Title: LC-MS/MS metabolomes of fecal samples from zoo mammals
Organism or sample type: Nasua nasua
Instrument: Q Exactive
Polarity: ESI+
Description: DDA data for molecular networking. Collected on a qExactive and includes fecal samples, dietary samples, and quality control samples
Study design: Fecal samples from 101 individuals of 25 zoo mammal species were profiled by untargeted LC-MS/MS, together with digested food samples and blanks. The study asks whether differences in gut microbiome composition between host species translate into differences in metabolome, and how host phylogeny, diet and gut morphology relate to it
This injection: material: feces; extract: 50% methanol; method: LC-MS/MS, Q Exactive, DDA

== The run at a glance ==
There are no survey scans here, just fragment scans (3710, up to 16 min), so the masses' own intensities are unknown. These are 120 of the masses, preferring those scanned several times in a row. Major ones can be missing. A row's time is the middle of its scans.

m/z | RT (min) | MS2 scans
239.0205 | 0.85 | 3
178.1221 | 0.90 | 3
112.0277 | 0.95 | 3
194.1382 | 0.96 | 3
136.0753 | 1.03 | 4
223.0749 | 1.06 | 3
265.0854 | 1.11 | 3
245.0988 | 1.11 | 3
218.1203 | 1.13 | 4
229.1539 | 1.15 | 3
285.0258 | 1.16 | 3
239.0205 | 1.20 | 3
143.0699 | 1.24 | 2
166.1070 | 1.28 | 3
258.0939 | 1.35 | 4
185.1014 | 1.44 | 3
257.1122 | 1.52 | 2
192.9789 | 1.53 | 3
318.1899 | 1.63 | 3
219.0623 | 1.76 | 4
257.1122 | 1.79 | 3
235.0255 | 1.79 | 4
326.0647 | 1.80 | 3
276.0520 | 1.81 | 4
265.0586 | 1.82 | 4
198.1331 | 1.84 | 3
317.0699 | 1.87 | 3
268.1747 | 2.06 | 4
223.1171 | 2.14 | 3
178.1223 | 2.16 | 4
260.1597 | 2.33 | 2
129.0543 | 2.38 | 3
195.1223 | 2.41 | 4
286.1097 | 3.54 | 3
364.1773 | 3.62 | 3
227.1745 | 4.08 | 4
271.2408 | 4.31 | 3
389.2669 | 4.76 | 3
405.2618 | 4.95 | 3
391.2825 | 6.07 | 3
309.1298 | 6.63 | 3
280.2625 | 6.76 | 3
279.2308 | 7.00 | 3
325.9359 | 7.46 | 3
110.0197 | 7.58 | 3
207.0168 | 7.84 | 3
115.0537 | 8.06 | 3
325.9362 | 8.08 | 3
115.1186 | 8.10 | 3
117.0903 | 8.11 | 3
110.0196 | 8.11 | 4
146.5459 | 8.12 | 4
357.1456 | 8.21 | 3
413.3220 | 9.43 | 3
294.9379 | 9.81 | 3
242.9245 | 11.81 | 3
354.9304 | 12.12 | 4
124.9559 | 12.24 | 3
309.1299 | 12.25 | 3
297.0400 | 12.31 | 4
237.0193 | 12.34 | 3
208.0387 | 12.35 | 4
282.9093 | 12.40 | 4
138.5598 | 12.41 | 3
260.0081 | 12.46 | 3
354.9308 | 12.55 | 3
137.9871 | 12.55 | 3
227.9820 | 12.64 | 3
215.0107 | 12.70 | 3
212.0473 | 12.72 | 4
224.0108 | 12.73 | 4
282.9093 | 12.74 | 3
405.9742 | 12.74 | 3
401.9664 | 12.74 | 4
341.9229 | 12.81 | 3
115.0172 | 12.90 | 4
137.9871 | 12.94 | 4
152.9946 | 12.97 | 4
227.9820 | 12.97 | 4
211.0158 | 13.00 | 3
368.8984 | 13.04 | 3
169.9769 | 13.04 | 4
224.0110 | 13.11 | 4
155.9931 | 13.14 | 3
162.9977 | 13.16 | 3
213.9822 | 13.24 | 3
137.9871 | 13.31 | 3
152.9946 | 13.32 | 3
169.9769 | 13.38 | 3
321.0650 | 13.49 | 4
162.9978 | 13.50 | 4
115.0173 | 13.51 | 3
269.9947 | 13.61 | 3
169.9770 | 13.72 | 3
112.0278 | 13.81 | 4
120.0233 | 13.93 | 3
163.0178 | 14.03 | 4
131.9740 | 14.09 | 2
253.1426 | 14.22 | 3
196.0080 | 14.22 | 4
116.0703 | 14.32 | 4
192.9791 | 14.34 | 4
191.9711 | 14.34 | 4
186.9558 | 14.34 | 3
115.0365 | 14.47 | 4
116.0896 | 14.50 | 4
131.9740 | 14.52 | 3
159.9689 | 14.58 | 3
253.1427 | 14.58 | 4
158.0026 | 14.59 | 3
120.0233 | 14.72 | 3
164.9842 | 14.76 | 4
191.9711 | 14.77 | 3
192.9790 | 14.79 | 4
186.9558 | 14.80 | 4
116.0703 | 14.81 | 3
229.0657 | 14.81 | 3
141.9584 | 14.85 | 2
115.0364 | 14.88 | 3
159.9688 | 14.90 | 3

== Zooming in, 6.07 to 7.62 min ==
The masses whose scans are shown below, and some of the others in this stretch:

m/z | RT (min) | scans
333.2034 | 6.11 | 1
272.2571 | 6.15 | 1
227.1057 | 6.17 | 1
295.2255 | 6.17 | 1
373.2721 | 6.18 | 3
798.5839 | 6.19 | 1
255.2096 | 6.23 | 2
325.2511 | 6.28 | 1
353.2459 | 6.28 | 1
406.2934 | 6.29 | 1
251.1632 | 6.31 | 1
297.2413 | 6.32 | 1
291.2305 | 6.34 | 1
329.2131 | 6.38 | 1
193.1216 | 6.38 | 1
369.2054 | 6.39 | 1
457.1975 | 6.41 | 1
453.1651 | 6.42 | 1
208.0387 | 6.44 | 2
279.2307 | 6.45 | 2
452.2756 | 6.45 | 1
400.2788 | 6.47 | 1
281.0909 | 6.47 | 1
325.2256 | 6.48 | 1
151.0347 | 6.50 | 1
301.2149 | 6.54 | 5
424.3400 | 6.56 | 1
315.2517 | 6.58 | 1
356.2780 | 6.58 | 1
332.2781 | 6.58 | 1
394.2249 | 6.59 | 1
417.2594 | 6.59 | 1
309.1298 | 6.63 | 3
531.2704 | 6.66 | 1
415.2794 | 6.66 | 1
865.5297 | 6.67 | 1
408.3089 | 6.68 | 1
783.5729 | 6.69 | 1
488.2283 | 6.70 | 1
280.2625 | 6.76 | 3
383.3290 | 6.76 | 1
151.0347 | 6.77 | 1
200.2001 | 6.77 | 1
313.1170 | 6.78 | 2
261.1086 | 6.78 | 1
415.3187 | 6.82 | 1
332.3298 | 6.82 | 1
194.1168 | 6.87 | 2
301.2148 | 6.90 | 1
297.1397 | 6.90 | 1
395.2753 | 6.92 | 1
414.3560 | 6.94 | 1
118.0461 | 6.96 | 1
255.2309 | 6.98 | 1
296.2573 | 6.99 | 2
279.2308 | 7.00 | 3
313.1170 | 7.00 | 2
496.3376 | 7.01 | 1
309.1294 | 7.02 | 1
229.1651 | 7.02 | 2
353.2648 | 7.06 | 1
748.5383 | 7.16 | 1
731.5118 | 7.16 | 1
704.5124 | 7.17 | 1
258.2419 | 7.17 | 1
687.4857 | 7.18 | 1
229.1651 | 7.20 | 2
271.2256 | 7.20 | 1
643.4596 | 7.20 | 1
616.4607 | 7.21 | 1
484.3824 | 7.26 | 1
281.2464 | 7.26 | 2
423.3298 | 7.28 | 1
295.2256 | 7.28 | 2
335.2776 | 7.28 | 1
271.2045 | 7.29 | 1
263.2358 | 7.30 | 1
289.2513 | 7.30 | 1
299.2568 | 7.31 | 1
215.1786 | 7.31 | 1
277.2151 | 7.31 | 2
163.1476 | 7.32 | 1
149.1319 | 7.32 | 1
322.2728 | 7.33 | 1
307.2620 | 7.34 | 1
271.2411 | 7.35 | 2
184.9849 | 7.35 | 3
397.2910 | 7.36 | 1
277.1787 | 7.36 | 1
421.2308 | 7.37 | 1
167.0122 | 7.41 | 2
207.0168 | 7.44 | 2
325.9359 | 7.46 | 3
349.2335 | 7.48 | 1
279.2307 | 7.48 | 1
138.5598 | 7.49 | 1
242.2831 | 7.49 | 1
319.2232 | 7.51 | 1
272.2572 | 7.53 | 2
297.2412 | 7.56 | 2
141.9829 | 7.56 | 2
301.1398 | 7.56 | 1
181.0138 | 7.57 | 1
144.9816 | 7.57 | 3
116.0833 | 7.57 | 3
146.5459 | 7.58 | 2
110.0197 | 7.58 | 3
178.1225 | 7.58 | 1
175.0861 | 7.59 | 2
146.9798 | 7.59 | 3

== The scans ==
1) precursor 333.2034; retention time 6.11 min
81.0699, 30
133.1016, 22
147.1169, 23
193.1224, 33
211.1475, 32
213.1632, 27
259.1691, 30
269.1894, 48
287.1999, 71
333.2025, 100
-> Losses from the precursor: CH2O2 to 287.1999, CH2O2 + H2O to 269.1894. By mass alone: 147.1169 C11H15+, 133.1016 C10H13+, 81.0699 C6H9+.

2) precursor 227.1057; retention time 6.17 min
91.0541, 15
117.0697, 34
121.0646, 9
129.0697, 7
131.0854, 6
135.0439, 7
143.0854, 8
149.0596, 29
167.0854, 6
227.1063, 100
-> Tentatively Pinosylvin methyl ether, COc1cc(O)cc(C=Cc2ccccc2)c1 (C15H14O2, [M+H]+). Estimated probability 0.51. Class: Stilbenes.
Peak assignments:
91.0541 C7H7+
117.0697 C9H9+
121.0646 C8H9O+
129.0697 C10H9+ (C5H6O2 lost)
131.0854 C10H11+ (C5H4O2 lost)
135.0439 C8H7O2+ (C7H8 lost)
143.0854 C11H11+ (C4H4O2 lost)
149.0596 C9H9O2+ (C6H6 lost)
167.0854 C13H11+ (C2H4O2 lost)
227.1063 C15H15O2+ precursor
Candidates for C15H14O2 [M+H]+, with the chance of each:
Pinosylvin methyl ether, COc1cc(O)cc(C=Cc2ccccc2)c1 0.51
C=C1C(OC)=CC(=O)C1C=Cc1ccccc1 0.04
5-methoxy-2-[(E)-2-phenylethenyl]phenol, COc1ccc(C=Cc2ccccc2)c(O)c1 0.03
none of these 0.42

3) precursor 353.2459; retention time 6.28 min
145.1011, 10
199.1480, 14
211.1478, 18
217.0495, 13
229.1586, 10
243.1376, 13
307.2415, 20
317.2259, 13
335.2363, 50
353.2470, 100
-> Ion formula C24H33O2+; adduct and structure open. Possibly formed in the source. Estimated probability 1.00.
Peak assignments:
145.1011 C11H13+
199.1480 C15H19+
211.1478 C16H19+
229.1586 C16H21O+
243.1376 C16H19O2+
307.2415 C23H31+ (CH2O2 lost)
317.2259 C24H29+ (2 H2O lost)
335.2363 C24H31O+ (H2O lost)
353.2470 C24H33O2+ precursor

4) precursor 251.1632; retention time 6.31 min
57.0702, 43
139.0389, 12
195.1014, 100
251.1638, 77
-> Ion formula C15H23O3+; adduct and structure open. Estimated probability 1.00.
Peak assignments:
57.0702 C4H9+
139.0389 C7H7O3+
195.1014 C11H15O3+ (C4H8 lost)
251.1638 C15H23O3+ precursor

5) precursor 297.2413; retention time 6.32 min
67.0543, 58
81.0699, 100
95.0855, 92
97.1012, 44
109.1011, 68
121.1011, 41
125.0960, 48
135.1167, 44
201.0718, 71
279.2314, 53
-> Ion formula C18H33O3+; adduct and structure open. Estimated probability 1.00.
Peak assignments:
67.0543 C5H7+
81.0699 C6H9+
95.0855 C7H11+
97.1012 C7H13+
109.1011 C8H13+
121.1011 C9H13+
125.0960 C8H13O+
135.1167 C10H15+
279.2314 C18H31O2+ (H2O lost)

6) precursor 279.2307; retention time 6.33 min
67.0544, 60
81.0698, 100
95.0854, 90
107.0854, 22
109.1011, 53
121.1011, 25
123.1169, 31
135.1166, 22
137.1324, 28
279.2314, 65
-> Ion formula C18H31O2+; adduct and structure open. Estimated probability 1.00.
Peak assignments:
67.0544 C5H7+
81.0698 C6H9+
95.0854 C7H11+
107.0854 C8H11+
109.1011 C8H13+
121.1011 C9H13+
123.1169 C9H15+
135.1166 C10H15+
137.1324 C10H17+
279.2314 C18H31O2+ precursor

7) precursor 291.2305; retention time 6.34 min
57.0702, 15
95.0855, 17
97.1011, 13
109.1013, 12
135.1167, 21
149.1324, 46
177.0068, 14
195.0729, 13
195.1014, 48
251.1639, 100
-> Ion formula C19H31O2+; adduct and structure open. Much of the strong signal is not assigned to this ion.

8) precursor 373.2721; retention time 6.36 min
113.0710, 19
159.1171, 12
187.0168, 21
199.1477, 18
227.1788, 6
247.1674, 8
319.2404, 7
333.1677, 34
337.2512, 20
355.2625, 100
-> [M+H-2H2O]+ of C24H40O5: cholic acid, CC(CCC(=O)O)C1CCC2C3C(O)CC4CC(O)CCC4(C)C3CC(O)C12C, or an isomer much like it. Estimated probability 0.93. Class: Steroids and steroid derivatives.
Peak assignments:
159.1171 C12H15+
199.1477 C15H19+
227.1788 C17H23+
337.2512 C24H33O+ (2 H2O lost)
355.2625 C24H35O2+ (H2O lost)
Candidates for C24H40O5 [M+H-2H2O]+, with the chance of each:
cholic acid, CC(CCC(=O)O)C1CCC2C3C(O)CC4CC(O)CCC4(C)C3CC(O)C12C 0.48
1,3,12-Trihydroxycholan-24-oic acid, CC(CCC(=O)O)C1CCC2C3CCC4CC(O)CC(O)C4(C)C3CC(O)C12C 0.04
Cygnocholic acid, CC(CCC(=O)O)C1CC(O)C2C3C(O)CC4CC(O)CCC4(C)C3CCC12C 0.04
CC(CCC(=O)O)C1CC2C3C(O)CC4CC(O)CCC4(C)C3CC(O)C2(C)C1 0.03
3alpha,12alpha,15alpha-Trihydroxy-5beta-cholan-24-oic Acid, CC(CCC(=O)O)C1CC(O)C2C3CCC4CC(O)CCC4(C)C3CC(O)C12C 0.03
none of these 0.38

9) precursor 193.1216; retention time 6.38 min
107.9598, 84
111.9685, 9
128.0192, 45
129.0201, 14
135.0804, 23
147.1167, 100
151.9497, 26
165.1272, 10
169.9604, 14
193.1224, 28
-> Ion formula C12H17O2+; adduct and structure open. Much of the strong signal is not assigned to this ion.

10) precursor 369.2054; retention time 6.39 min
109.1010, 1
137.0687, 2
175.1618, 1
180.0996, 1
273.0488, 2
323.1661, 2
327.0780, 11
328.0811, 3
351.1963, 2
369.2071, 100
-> Losses from the precursor: H2O to 351.1963. By mass alone: 109.1010 C8H13+.

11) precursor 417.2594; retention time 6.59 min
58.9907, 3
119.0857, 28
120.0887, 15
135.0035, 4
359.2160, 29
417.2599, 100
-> Best ion formula, uncertain: C23H38NaO5+. This ion alone may not settle the call.

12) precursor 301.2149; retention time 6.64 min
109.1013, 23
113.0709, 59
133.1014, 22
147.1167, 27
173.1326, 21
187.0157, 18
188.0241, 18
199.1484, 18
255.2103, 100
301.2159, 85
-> Ion formula C20H29O2+; adduct and structure open. Estimated probability 1.00.
Peak assignments:
109.1013 C8H13+
133.1014 C10H13+
147.1167 C11H15+
173.1326 C13H17+
199.1484 C15H19+
255.2103 C19H27+ (CH2O2 lost)
301.2159 C20H29O2+ precursor

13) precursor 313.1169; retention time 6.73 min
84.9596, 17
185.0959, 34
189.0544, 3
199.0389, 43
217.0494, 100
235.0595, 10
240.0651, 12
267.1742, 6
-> Formula C17H16N2O4 ([M+H]+), rings plus double bonds: 11. No structure assigned.
Peak assignments:
185.0959 C13H13O+
199.0389 C12H7O3+
217.0494 C12H9O4+ (C5H8N2 lost)
240.0651 C14H10NO3+ (C3H7NO lost)

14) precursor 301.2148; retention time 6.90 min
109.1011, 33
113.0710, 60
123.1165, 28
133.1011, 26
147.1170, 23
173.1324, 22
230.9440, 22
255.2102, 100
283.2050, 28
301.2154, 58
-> Ion formula C20H29O2+; adduct and structure open. Estimated probability 1.00.
Peak assignments:
109.1011 C8H13+
123.1165 C9H15+
133.1011 C10H13+
147.1170 C11H15+
173.1324 C13H17+
255.2102 C19H27+ (CH2O2 lost)
283.2050 C20H27O+ (H2O lost)
301.2154 C20H29O2+ precursor

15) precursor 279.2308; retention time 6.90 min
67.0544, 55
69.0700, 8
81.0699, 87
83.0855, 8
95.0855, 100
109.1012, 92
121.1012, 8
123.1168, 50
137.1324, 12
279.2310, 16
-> Ion formula C18H31O2+; adduct and structure open. Estimated probability 1.00. Class: Fatty Acyls.
Peak assignments:
67.0544 C5H7+
69.0700 C5H9+
81.0699 C6H9+
83.0855 C6H11+
95.0855 C7H11+
109.1012 C8H13+
121.1012 C9H13+
123.1168 C9H15+
137.1324 C10H17+
279.2310 C18H31O2+ precursor

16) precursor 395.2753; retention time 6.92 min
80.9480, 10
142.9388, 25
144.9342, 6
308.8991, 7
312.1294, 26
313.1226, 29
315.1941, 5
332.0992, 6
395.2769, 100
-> Ion formula C21H40NaO5+; adduct and structure open. This ion alone may not settle the call.

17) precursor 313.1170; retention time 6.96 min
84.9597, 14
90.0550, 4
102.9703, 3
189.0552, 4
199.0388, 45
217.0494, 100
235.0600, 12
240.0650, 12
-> C17H17N2O4+ fits the precursor's mass; [M+H]+ of C17H16N2O4. Structure not assigned.
Peak assignments:
199.0388 C12H7O3+
217.0494 C12H9O4+ (C5H8N2 lost)
240.0650 C14H10NO3+ (C3H7NO lost)

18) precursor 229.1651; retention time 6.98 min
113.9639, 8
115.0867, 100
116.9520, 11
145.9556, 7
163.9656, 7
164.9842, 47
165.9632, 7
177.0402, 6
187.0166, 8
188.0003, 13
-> Ion formula C10H21N4O2+; adduct and structure open. Estimated probability 0.99.
Peak assignments:
115.0867 C5H11N2O+

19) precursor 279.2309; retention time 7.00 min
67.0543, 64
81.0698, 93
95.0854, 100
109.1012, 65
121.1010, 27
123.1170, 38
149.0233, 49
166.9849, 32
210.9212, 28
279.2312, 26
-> Ion formula C18H31O2+; adduct and structure open. Estimated probability 1.00. Class: Fatty Acyls.
Peak assignments:
67.0543 C5H7+
81.0698 C6H9+
95.0854 C7H11+
109.1012 C8H13+
121.1010 C9H13+
123.1170 C9H15+
279.2312 C18H31O2+ precursor

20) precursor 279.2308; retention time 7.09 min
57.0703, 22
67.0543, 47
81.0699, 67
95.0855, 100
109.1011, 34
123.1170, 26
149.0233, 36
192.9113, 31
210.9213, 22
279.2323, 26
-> Ion formula C18H31O2+; adduct and structure open. Estimated probability 1.00.
Peak assignments:
57.0703 C4H9+
67.0543 C5H7+
81.0699 C6H9+
95.0855 C7H11+
109.1011 C8H13+
123.1170 C9H15+
279.2323 C18H31O2+ precursor

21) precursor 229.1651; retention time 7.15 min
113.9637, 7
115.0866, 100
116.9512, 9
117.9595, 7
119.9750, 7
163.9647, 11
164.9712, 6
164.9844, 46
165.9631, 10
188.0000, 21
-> Ion formula C10H21N4O2+; adduct and structure open. Estimated probability 0.99.
Peak assignments:
115.0866 C5H11N2O+

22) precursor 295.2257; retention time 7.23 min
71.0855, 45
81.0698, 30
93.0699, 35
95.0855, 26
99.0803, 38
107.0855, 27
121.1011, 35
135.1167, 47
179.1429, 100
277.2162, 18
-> C18H30O3, seen as [M+H]+: FA 18:3;O. Only the carbons, unsaturation and extra oxygens of the chain are known.
Peak assignments:
71.0855 C5H11+
81.0698 C6H9+
93.0699 C7H9+
95.0855 C7H11+
99.0803 C6H11O+
107.0855 C8H11+
121.1011 C9H13+
135.1167 C10H15+
179.1429 C12H19O+
277.2162 C18H29O2+ (H2O lost)

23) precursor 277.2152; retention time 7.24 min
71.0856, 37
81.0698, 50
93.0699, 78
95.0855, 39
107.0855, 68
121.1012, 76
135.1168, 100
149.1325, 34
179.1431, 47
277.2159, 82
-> Elutes with scan 22, and together they fit one molecule, C18H30O3, as [M+H]+ there and [M+H-H2O]+ here. That would make the ion C18H29O2+.
Peak assignments:
71.0856 C5H11+
81.0698 C6H9+
93.0699 C7H9+
95.0855 C7H11+
107.0855 C8H11+
121.1012 C9H13+
135.1168 C10H15+
149.1325 C11H17+
179.1431 C12H19O+ (C6H10O lost)
277.2159 C18H29O2+ precursor

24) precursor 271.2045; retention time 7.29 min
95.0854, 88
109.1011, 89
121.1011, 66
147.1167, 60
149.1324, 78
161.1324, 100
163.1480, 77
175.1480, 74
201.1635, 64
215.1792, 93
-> Ion formula C19H27O+; adduct and structure open. Estimated probability 1.00.
Peak assignments:
95.0854 C7H11+
109.1011 C8H13+
121.1011 C9H13+
147.1167 C11H15+
149.1324 C11H17+
161.1324 C12H17+
163.1480 C12H19+
175.1480 C13H19+ (C6H8O lost)
201.1635 C15H21+ (C4H6O lost)
215.1792 C16H23+ (C3H4O lost)

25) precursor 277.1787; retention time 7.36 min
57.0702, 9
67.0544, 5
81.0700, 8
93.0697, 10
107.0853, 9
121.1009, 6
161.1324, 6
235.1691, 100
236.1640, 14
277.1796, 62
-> Ion formula C17H25O3+; adduct and structure open. Estimated probability 1.00.
Peak assignments:
57.0702 C4H9+
67.0544 C5H7+
81.0700 C6H9+
93.0697 C7H9+
107.0853 C8H11+
121.1009 C9H13+
161.1324 C12H17+
235.1691 C15H23O2+ (C2H2O lost)
277.1796 C17H25O3+ precursor

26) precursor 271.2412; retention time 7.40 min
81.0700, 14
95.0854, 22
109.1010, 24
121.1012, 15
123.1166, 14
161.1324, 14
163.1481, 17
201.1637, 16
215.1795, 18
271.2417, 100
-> Ion formula C20H31+; adduct and structure open. Estimated probability 1.00.
Peak assignments:
81.0700 C6H9+
95.0854 C7H11+
109.1010 C8H13+
121.1012 C9H13+
123.1166 C9H15+
161.1324 C12H17+
163.1481 C12H19+
201.1637 C15H21+ (C5H10 lost)
215.1795 C16H23+ (C4H8 lost)
271.2417 C20H31+ precursor

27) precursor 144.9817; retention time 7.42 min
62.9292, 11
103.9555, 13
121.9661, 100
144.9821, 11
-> Likely inorganic or metal-containing ion. Estimated probability 0.80.

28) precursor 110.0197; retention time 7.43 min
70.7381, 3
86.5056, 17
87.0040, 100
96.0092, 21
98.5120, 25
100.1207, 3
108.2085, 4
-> Likely inorganic or metal-containing ion. This scan alone may not settle the call. Estimated probability 0.90.

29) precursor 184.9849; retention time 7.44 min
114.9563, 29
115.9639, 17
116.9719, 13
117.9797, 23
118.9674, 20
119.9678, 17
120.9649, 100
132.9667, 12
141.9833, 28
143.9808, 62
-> Likely inorganic or metal-containing ion. Estimated probability 0.80.

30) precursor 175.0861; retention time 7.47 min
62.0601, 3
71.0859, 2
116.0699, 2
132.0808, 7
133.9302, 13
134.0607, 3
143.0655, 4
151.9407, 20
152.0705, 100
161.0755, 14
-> Best ion formula, uncertain: C10H11N2O+. The call may need more than this one scan. Much of the strong signal is not assigned to this ion.

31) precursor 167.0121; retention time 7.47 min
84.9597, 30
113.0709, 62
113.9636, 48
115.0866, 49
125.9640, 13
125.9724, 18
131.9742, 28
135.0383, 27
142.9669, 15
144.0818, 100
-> Likely inorganic or metal-containing ion. This scan alone may not settle the call. Estimated probability 0.78.

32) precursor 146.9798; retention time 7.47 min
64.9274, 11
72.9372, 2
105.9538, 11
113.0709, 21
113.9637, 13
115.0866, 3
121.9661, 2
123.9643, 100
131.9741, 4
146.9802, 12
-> Likely inorganic or metal-containing ion. Estimated probability 0.80.

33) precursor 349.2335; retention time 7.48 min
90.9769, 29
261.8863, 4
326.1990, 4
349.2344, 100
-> Best ion formula, uncertain: C19H34NaO4+. This ion alone may not settle the call.

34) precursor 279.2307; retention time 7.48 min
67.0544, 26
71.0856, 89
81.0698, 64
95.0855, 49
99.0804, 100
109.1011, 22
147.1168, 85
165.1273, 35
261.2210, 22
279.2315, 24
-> Ion formula C18H31O2+; adduct and structure open. Estimated probability 1.00.
Peak assignments:
67.0544 C5H7+
71.0856 C5H11+
81.0698 C6H9+
95.0855 C7H11+
99.0804 C6H11O+
109.1011 C8H13+
147.1168 C11H15+
165.1273 C11H17O+
261.2210 C18H29O+ (H2O lost)
279.2315 C18H31O2+ precursor

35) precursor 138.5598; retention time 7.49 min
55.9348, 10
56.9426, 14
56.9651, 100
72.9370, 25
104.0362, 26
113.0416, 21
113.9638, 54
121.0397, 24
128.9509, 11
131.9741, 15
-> Likely inorganic or metal-containing ion. Estimated probability 0.80.

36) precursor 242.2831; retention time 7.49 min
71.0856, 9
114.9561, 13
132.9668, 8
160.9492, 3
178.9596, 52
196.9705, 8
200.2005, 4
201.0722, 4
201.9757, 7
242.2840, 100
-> Best ion formula, uncertain: C16H36N+. The call may need more than this one scan.

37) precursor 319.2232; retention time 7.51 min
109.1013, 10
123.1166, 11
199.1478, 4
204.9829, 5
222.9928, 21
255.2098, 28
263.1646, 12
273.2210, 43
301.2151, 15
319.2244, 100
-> Ion formula C18H32NaO3+; adduct and structure open. This ion alone may not settle the call.

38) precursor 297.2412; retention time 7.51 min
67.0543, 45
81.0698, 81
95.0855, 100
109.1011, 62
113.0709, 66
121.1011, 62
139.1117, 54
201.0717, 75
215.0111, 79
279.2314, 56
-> Ion formula C18H33O3+; adduct and structure open. Estimated probability 0.94.
Peak assignments:
67.0543 C5H7+
81.0698 C6H9+
95.0855 C7H11+
109.1011 C8H13+
121.1011 C9H13+
139.1117 C9H15O+
279.2314 C18H31O2+ (H2O lost)

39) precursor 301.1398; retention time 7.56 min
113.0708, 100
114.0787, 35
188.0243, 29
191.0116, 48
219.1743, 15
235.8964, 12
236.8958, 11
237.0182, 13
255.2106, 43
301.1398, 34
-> Best ion formula, uncertain: C16H22NaO4+. This ion alone may not settle the call. Much of the strong signal is not assigned to this ion.

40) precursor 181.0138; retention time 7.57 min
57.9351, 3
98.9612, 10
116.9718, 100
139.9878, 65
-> Likely inorganic or metal-containing ion. Estimated probability 0.80.

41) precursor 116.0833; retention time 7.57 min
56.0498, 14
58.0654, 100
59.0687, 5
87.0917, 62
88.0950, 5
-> By mass alone: 58.0654 C3H8N+, 56.0498 C3H6N+.

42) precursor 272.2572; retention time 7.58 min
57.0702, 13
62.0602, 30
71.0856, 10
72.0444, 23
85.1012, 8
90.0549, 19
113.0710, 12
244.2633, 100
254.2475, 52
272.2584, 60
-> Likely formula C16H33NO2 ([M+H]+, ion C16H34NO2+). Estimated probability 0.86.
Peak assignments:
57.0702 C4H9+
62.0602 C2H8NO+
71.0856 C5H11+
72.0444 C3H6NO+
85.1012 C6H13+
90.0549 C3H8NO2+
244.2633 C15H34NO+ (CO lost)
254.2475 C16H32NO+ (H2O lost)
272.2584 C16H34NO2+ precursor

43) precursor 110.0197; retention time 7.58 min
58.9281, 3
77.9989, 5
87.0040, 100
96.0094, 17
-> Likely inorganic or metal-containing ion. Estimated probability 0.92.

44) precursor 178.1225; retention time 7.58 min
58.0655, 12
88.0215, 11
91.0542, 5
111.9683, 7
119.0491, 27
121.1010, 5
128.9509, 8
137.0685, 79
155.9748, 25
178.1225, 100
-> Best ion formula, uncertain: C11H16NO+.

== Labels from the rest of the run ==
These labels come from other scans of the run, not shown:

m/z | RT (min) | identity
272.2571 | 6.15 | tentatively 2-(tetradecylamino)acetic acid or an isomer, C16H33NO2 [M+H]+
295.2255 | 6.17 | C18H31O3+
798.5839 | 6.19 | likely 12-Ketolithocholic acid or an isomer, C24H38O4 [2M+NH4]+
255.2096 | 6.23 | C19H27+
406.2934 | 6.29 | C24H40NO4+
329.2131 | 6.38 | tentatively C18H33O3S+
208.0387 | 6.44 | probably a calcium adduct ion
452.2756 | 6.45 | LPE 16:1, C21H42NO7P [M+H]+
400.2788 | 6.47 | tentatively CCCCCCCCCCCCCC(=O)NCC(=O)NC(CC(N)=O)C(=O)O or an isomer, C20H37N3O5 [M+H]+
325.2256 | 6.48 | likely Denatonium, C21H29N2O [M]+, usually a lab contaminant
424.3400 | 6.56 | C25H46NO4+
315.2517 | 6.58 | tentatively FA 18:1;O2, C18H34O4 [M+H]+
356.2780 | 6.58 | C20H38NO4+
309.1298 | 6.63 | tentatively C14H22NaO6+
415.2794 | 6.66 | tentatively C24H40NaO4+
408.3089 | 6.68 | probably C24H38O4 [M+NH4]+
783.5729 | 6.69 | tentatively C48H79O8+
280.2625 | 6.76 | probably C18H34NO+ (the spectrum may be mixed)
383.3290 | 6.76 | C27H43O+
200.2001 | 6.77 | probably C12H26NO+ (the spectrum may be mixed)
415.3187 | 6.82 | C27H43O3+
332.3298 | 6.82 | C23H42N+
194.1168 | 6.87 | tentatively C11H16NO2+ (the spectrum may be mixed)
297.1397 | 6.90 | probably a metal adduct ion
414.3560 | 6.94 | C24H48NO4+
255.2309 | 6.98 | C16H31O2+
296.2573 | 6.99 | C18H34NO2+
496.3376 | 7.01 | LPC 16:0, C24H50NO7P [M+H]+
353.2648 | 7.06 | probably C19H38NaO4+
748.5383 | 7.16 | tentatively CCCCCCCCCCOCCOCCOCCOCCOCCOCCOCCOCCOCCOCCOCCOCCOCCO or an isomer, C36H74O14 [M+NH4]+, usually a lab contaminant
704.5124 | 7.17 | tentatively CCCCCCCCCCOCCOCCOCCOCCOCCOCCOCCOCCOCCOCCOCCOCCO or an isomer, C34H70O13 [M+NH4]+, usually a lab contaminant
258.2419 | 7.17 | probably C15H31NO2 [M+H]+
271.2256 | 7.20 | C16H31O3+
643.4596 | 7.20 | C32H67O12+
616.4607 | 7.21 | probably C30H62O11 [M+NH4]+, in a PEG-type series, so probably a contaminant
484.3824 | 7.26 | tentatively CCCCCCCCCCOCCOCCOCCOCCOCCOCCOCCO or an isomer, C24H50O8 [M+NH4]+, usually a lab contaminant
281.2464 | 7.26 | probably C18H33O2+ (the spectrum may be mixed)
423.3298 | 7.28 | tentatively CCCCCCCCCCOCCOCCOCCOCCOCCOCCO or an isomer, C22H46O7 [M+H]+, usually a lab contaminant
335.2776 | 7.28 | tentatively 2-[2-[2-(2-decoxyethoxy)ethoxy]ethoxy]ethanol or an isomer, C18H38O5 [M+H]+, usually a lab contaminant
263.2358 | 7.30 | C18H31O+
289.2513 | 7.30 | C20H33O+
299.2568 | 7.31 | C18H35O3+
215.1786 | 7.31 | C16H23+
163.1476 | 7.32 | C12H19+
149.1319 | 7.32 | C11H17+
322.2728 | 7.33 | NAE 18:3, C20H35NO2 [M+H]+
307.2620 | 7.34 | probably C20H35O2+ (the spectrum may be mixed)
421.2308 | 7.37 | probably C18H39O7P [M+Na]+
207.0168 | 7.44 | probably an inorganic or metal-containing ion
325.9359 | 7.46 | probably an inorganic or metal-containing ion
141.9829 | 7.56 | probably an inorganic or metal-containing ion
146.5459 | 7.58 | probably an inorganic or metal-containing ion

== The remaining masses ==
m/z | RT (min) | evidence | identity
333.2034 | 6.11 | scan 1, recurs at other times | unassigned (perhaps background, or a peak's tail)
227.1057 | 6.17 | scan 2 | tentatively Pinosylvin methyl ether, C15H14O2 [M+H]+
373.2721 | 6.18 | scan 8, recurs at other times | cholic acid or an isomer, C24H40O5 [M+H-2H2O]+ (perhaps background, or a peak's tail)
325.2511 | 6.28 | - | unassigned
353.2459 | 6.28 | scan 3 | C24H33O2+
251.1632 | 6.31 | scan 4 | C15H23O3+
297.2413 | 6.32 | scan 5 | C18H33O3+
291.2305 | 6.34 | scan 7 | probably C19H31O2+ (the spectrum may be mixed)
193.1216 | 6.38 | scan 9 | probably C12H17O2+ (the spectrum may be mixed)
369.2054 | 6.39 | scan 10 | unassigned
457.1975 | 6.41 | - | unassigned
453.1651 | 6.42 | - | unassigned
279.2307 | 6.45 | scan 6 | C18H31O2+
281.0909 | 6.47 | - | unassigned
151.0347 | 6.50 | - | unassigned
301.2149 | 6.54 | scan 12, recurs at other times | C20H29O2+ (perhaps background, or a peak's tail)
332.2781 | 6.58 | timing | probably [M+NH4]+ of the molecule that gives 315.2517 (tentatively FA 18:1;O2)
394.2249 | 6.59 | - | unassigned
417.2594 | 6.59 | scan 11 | tentatively C23H38NaO5+
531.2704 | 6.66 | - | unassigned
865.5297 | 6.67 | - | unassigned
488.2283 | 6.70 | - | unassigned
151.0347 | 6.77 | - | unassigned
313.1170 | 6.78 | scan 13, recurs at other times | probably C17H16N2O4 [M+H]+ (perhaps background, or a peak's tail)
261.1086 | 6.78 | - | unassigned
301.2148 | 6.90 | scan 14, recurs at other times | C20H29O2+ (perhaps background, or a peak's tail)
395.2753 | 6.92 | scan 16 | probably C21H40NaO5+
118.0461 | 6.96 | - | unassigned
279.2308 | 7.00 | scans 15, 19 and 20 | C18H31O2+
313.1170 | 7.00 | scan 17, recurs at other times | probably C17H16N2O4 [M+H]+ (perhaps background, or a peak's tail)
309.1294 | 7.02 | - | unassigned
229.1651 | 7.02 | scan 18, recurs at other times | C10H21N4O2+ (perhaps background, or a peak's tail)
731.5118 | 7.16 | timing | probably [M+H]+ of the molecule that gives 748.5383 (C36H74O14), usually a lab contaminant
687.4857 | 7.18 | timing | probably [M+H]+ of the molecule that gives 704.5124 (C34H70O13), usually a lab contaminant
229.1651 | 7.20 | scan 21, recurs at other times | C10H21N4O2+ (perhaps background, or a peak's tail)
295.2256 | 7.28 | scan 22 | putatively FA 18:3;O, C18H30O3 [M+H]+
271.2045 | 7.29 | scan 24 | C19H27O+
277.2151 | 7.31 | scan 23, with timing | probably [M+H-H2O]+ of the molecule that gives 295.2256 (putatively FA 18:3;O)
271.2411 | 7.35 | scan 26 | C20H31+
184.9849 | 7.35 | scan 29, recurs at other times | probably an inorganic or metal-containing ion (perhaps background, or a peak's tail)
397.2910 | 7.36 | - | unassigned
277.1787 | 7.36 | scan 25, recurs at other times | C17H25O3+ (perhaps background, or a peak's tail)
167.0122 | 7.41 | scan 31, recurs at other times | probably an inorganic or metal-containing ion (perhaps background, or a peak's tail)
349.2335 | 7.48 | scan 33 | tentatively C19H34NaO4+
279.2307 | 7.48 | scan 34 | C18H31O2+
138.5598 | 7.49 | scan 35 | probably an inorganic or metal-containing ion
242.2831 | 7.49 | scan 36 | tentatively C16H36N+
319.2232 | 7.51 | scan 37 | probably C18H32NaO3+
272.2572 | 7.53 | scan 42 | probably C16H33NO2 [M+H]+
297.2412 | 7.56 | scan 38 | C18H33O3+
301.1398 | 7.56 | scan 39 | tentatively C16H22NaO4+ (the spectrum may be mixed)
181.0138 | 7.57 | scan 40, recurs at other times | probably an inorganic or metal-containing ion (perhaps background, or a peak's tail)
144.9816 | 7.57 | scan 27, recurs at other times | probably an inorganic or metal-containing ion (perhaps background, or a peak's tail)
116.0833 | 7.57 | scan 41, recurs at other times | unassigned (perhaps background, or a peak's tail)
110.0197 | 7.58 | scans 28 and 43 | probably an inorganic or metal-containing ion
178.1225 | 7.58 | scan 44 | tentatively C11H16NO+
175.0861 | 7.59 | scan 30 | tentatively C10H11N2O+ (the spectrum may be mixed)
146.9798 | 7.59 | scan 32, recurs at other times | probably an inorganic or metal-containing ion (perhaps background, or a peak's tail)

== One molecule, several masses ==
- At 6.58 min, 2 masses probably come from one molecule, tentatively FA 18:1;O2 (C18H34O4): 315.2517 [M+H]+ and 332.2781 [M+NH4]+.
- At 7.16 min, 2 masses probably come from one molecule, tentatively CCCCCCCCCCOCCOCCOCCOCCOCCOCCOCCOCCOCCOCCOCCOCCOCCO or an isomer (C36H74O14), usually a lab contaminant: 748.5383 [M+NH4]+ and 731.5118 [M+H]+.
- At 7.17 min, 2 masses probably come from one molecule, tentatively CCCCCCCCCCOCCOCCOCCOCCOCCOCCOCCOCCOCCOCCOCCOCCO or an isomer (C34H70O13), usually a lab contaminant: 704.5124 [M+NH4]+ and 687.4857 [M+H]+.
- At 7.28 min, 2 masses probably come from one molecule, putatively FA 18:3;O (C18H30O3): 295.2256 [M+H]+ and 277.2151 [M+H-H2O]+.